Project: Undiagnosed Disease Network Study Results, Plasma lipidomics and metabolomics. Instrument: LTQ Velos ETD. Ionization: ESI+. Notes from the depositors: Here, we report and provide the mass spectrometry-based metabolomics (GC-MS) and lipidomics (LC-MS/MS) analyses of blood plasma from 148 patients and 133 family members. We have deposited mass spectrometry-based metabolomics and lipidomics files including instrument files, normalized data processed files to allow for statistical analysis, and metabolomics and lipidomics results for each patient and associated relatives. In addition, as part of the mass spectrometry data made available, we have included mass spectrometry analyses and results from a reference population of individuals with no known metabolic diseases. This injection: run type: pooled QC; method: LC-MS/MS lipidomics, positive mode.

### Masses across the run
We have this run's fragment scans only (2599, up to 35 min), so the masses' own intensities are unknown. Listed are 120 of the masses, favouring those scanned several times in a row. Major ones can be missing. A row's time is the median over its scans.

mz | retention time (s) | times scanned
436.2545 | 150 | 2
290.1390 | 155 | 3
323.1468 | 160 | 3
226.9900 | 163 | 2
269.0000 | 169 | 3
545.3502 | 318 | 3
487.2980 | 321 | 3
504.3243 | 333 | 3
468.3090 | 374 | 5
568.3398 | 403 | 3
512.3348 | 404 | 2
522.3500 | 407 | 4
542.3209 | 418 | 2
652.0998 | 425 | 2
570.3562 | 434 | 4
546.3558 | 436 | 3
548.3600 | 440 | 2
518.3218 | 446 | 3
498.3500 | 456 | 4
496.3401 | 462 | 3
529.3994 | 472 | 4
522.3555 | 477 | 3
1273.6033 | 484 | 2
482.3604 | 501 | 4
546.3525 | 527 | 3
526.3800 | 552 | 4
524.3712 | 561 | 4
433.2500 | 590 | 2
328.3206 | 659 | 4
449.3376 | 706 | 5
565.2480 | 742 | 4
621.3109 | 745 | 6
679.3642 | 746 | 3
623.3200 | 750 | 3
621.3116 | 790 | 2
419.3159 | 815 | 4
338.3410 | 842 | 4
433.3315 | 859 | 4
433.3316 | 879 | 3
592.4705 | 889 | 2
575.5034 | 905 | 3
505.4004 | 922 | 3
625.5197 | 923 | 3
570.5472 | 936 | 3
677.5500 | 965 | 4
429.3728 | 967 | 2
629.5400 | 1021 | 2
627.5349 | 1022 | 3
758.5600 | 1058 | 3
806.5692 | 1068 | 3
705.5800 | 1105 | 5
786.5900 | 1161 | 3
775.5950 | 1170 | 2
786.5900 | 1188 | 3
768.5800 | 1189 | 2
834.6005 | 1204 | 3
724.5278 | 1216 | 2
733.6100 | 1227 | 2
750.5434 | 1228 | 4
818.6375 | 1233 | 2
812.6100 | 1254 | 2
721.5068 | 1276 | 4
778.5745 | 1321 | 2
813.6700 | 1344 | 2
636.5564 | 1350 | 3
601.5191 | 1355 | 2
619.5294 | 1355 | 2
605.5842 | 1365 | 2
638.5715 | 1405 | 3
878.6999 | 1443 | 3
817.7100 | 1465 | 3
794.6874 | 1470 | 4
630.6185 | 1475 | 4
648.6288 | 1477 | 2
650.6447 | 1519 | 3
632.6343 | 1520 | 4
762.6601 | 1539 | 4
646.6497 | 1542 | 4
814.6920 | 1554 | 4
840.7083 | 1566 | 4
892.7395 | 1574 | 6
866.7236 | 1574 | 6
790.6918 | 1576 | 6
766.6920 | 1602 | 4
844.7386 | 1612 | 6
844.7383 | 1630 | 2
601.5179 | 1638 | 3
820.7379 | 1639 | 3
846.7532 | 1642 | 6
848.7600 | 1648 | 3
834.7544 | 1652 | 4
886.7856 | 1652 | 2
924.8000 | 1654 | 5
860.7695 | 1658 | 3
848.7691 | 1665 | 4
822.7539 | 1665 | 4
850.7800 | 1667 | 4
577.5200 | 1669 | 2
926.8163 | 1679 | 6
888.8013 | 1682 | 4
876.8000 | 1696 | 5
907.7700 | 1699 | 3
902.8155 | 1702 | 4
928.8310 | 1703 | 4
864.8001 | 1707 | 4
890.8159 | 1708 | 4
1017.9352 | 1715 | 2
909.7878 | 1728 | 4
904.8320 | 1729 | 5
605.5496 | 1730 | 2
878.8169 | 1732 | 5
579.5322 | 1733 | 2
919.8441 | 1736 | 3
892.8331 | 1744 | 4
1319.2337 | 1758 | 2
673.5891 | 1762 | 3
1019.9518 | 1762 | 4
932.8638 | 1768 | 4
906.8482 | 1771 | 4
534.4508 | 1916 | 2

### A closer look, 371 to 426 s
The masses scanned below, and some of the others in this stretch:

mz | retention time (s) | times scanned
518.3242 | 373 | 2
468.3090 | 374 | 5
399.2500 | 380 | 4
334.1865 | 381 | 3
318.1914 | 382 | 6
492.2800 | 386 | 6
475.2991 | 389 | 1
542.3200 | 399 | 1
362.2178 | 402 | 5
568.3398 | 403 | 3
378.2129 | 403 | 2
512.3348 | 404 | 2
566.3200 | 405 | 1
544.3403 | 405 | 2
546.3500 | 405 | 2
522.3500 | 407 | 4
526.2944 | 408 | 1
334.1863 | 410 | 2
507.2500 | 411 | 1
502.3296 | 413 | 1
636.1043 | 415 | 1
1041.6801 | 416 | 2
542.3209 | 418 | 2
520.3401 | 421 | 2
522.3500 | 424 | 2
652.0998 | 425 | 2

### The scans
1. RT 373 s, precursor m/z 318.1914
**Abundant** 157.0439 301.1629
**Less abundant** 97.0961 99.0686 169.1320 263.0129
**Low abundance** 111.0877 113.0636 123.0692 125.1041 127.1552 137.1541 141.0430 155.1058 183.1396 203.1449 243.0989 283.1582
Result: Tentative composition C15H28NO6+. This scan alone may not settle the call.

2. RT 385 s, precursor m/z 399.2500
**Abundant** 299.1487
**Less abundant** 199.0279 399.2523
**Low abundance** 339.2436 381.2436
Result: Composition C18H40O7P+; not identified further. This scan alone may not settle the call. Much of the strong signal is not assigned to this ion.

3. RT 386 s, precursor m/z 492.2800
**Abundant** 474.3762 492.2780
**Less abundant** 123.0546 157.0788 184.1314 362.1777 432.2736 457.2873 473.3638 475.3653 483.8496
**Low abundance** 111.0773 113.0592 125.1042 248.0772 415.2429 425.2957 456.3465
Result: Composition C23H42NO10+; not identified further. This scan alone may not settle the call.

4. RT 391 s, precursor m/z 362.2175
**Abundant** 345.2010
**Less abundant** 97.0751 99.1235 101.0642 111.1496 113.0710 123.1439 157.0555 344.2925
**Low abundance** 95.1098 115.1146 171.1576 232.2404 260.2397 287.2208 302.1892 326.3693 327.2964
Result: Composition C17H32NO7+; not identified further. This scan alone may not settle the call.

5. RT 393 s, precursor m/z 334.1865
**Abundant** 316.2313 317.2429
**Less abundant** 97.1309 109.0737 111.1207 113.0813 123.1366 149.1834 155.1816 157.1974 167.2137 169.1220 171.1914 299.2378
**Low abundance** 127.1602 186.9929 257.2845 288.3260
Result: Composition C15H28NO7+; not identified further. This scan alone may not settle the call.

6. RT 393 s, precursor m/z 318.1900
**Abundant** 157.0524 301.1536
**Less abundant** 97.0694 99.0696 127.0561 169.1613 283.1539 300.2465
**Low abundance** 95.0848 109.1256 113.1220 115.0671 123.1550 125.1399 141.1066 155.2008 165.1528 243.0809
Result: Composition C15H28NO6+; not identified further. This scan alone may not settle the call.

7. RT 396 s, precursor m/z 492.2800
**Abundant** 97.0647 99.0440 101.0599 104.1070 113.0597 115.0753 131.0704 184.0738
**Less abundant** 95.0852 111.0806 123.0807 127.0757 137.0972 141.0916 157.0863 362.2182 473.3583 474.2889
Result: Tentative formulas, best first: C23H42NO10+ 0.80. If C23H42NO10+: fragment formulas: 362.2182 C17H32NO7+, 157.0863 C8H13O3+, 141.0916 C8H13O2+, 131.0704 C6H11O3+, 127.0757 C7H11O2+, 123.0807 C8H11O+, 115.0753 C6H11O2+, 113.0597 C6H9O2+, 111.0806 C7H11O+, 101.0599 C5H9O2+, 99.0440 C5H7O2+, 97.0647 C6H9O+, 95.0852 C7H11+.

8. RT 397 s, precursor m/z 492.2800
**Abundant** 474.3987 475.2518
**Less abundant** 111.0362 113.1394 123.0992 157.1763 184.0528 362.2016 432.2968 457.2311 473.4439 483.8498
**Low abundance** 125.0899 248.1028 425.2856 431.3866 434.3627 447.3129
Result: Composition C23H42NO10+; not identified further. This scan alone may not settle the call.

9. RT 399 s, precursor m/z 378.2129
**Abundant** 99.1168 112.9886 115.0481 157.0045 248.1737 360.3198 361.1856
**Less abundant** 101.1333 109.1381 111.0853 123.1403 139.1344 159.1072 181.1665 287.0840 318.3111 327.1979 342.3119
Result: Losses from the precursor: NH3 to 361.1856. Low-mass fragments fit 101.1333 C7H17+, 99.1168 C7H15+.

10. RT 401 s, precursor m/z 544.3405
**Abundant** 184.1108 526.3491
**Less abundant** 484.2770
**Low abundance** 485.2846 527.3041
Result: Tentative composition C28H51NO7P+. This scan alone may not settle the call. Much of the strong signal is not assigned to this ion.

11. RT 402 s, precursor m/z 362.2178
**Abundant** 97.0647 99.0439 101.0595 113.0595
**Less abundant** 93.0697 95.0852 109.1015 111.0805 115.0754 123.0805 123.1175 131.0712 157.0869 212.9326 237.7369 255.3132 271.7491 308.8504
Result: C17H32NO7+; most likely C17H28O7 as [M+NH4]+. No structure assigned. Confidence 0.78.
Peak assignments: 157.0869 C8H13O3+; 131.0712 C6H11O3+; 123.1175 C9H15+; 123.0805 C8H11O+; 115.0754 C6H11O2+; 113.0595 C6H9O2+; 111.0805 C7H11O+; 109.1015 C8H13+; 101.0595 C5H9O2+; 99.0439 C5H7O2+; 97.0647 C6H9O+; 95.0852 C7H11+; 93.0697 C7H9+

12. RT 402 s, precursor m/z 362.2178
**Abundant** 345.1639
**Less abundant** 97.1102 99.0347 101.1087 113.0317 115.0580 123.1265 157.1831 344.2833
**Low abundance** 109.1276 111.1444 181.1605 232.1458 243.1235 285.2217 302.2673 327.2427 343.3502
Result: Composition C17H32NO7+; not identified further. This scan alone may not settle the call.

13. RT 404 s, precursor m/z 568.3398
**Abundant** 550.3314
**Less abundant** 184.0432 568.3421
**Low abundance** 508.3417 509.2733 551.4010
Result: A weak lead: LPC 22:6, C30H50NO7P, [M+H]+. This scan alone may not settle the call. Confidence 0.52.
Peak assignments: 568.3421 C30H51NO7P+ precursor; 550.3314 C30H49NO6P+ (H2O lost)

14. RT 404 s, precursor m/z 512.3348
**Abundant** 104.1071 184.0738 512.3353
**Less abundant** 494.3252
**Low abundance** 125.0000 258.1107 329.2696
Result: A weak lead: LPC 16:0;O, C24H50NO8P, [M+H]+. Confidence 0.97.
Peak assignments: 512.3353 C24H51NO8P+ precursor; 494.3252 C24H49NO7P+ (H2O lost); 258.1107 C8H21NO6P+; 184.0738 C5H15NO4P+; 104.1071 C5H14NO+

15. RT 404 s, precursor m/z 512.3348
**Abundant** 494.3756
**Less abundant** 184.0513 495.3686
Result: Composition C24H51NO8P+; not identified further. This scan alone may not settle the call. Much of the strong signal is not assigned to this ion.

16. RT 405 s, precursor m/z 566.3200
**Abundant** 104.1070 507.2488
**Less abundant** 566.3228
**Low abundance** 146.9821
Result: Probably LPC 20:4, C28H50NO7P, as [M+Na]+. Confidence 0.89.
Peak assignments: 566.3228 C28H50NNaO7P+ precursor; 507.2488 C25H41NaO7P+ (C3H9N lost); 146.9821 C2H5NaO4P+; 104.1070 C5H14NO+

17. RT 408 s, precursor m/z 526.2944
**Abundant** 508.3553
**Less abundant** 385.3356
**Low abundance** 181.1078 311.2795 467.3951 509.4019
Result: Tentative composition C27H45NO7P+. This scan alone may not settle the call.

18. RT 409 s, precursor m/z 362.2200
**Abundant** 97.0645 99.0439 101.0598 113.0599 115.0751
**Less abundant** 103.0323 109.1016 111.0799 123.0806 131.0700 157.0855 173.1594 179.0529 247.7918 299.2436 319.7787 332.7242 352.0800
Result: Low-mass fragments fit 123.0806 C8H11O+, 113.0599 C6H9O2+, 109.1016 C8H13+, 101.0598 C5H9O2+.

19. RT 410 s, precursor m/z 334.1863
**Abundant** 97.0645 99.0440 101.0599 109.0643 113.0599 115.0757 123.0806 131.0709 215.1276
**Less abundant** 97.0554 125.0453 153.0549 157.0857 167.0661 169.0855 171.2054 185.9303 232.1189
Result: Tentative composition C15H28NO7+. The call may need more than this one scan. Confidence 0.82.
Peak assignments: 232.1189 C10H18NO5+; 215.1276 C11H19O4+; 169.0855 C9H13O3+; 157.0857 C8H13O3+; 153.0549 C8H9O3+; 131.0709 C6H11O3+; 125.0453 C3H9O5+; 123.0806 C8H11O+; 115.0757 C6H11O2+; 113.0599 C6H9O2+; 109.0643 C7H9O+; 101.0599 C5H9O2+; 99.0440 C5H7O2+; 97.0645 C6H9O+

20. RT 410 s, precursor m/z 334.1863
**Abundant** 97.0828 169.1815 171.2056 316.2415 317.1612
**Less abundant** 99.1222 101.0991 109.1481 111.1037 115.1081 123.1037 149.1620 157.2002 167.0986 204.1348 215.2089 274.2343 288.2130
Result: Losses from the precursor: NH3 to 317.1612.

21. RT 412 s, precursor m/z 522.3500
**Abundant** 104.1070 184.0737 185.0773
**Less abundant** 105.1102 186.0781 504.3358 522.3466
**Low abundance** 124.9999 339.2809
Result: Low-mass fragments fit 104.1070 C5H14NO+. Commonly read as 104.1070 (choline), though other structures fit. Tentative formulas, best first: C26H49N3NaO6+ 0.09.

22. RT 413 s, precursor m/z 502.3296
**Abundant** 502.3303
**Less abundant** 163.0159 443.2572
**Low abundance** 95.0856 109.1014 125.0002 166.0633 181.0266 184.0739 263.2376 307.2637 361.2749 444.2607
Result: Probably LPC O-18:4, C26H48NO6P, as [M+H]+. Confidence 0.87.
Peak assignments: 502.3303 C26H49NO6P+ precursor; 443.2572 C23H40O6P+ (C3H9N lost); 361.2749 C23H37O3+; 263.2376 C18H31O+; 184.0739 C5H15NO4P+; 181.0266 C5H10O5P+; 163.0159 C5H8O4P+; 125.0002 C2H6O4P+; 95.0856 C7H11+

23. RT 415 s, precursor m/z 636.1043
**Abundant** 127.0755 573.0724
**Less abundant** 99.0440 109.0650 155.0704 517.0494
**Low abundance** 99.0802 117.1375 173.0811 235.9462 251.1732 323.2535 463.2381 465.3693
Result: Tentative formulas, best first: C23H26NO20+ 0.72. If C23H26NO20+: fragment formulas: 573.0724 C22H21O18+, 173.0811 C8H13O4+, 155.0704 C8H11O3+, 127.0755 C7H11O2+, 109.0650 C7H9O+, 99.0802 C6H11O+, 99.0440 C5H7O2+.

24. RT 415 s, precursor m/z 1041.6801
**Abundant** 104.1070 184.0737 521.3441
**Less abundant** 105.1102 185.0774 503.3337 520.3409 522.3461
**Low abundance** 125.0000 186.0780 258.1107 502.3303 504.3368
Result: Tentative composition C52H101N2O14P2+. What was isolated is the M+2 isotope of that ion. Confidence 0.77.

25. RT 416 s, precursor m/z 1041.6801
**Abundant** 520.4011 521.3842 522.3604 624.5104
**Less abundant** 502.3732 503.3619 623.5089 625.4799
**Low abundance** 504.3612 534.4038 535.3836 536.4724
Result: Tentative composition C52H101N2O14P2+. What was isolated is the M+2 isotope of that ion.

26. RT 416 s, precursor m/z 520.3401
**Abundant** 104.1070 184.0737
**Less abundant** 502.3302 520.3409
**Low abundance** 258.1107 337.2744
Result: LPC 18:2, C26H50NO7P, [M+H]+; lysophosphatidylcholine by its class-specific fragments.
Peak assignments: 520.3409 C26H51NO7P+ precursor; 502.3302 C26H49NO6P+ (H2O lost); 184.0737 C5H15NO4P+; 104.1070 C5H14NO+

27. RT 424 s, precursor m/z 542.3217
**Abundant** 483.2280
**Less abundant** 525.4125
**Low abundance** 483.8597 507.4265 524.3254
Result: Comes out with scan 26, and together they fit one molecule, C26H50NO7P, as [M+H]+ there and [M+Na]+ here. That would make the ion C26H50NNaO7P+.

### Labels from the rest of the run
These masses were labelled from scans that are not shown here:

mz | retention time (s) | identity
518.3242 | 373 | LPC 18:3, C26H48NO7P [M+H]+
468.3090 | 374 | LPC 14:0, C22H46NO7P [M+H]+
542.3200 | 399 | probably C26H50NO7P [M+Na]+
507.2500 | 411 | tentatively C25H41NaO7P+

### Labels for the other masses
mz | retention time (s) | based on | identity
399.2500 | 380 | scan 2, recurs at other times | probably C18H40O7P+ (the spectrum may be mixed) (perhaps background, or a peak's tail)
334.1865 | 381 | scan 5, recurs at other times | probably C15H28NO7+ (perhaps background, or a peak's tail)
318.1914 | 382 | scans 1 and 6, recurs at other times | tentatively C15H28NO6+ (perhaps background, or a peak's tail)
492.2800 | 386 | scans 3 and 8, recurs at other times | probably C23H42NO10+ (perhaps background, or a peak's tail)
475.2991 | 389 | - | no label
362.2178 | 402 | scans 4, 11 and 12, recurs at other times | probably C17H28O7 [M+NH4]+ (perhaps background, or a peak's tail)
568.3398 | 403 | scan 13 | tentatively LPC 22:6, C30H50NO7P [M+H]+
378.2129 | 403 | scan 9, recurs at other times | no label (perhaps background, or a peak's tail)
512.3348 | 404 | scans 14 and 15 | tentatively LPC 16:0;O, C24H50NO8P [M+H]+
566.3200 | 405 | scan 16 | likely LPC 20:4, C28H50NO7P [M+Na]+
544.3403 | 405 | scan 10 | tentatively C28H51NO7P+ (the spectrum may be mixed)
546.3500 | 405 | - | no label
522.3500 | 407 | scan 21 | no label
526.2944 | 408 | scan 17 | tentatively C27H45NO7P+
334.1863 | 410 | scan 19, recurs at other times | tentatively C15H28NO7+ (perhaps background, or a peak's tail)
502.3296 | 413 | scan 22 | likely LPC O-18:4, C26H48NO6P [M+H]+
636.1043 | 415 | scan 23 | no label
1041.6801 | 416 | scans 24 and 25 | perhaps an isotope peak of C52H101N2O14P2+
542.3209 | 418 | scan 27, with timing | probably [M+Na]+ of the molecule that gives 520.3401 (LPC 18:2)
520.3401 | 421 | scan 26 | LPC 18:2, C26H50NO7P [M+H]+
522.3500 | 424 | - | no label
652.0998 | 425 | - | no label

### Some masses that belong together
- At 421 s, 2 masses probably come from one molecule, LPC 18:2 (C26H50NO7P): 520.3401 [M+H]+ and 542.3209 [M+Na]+.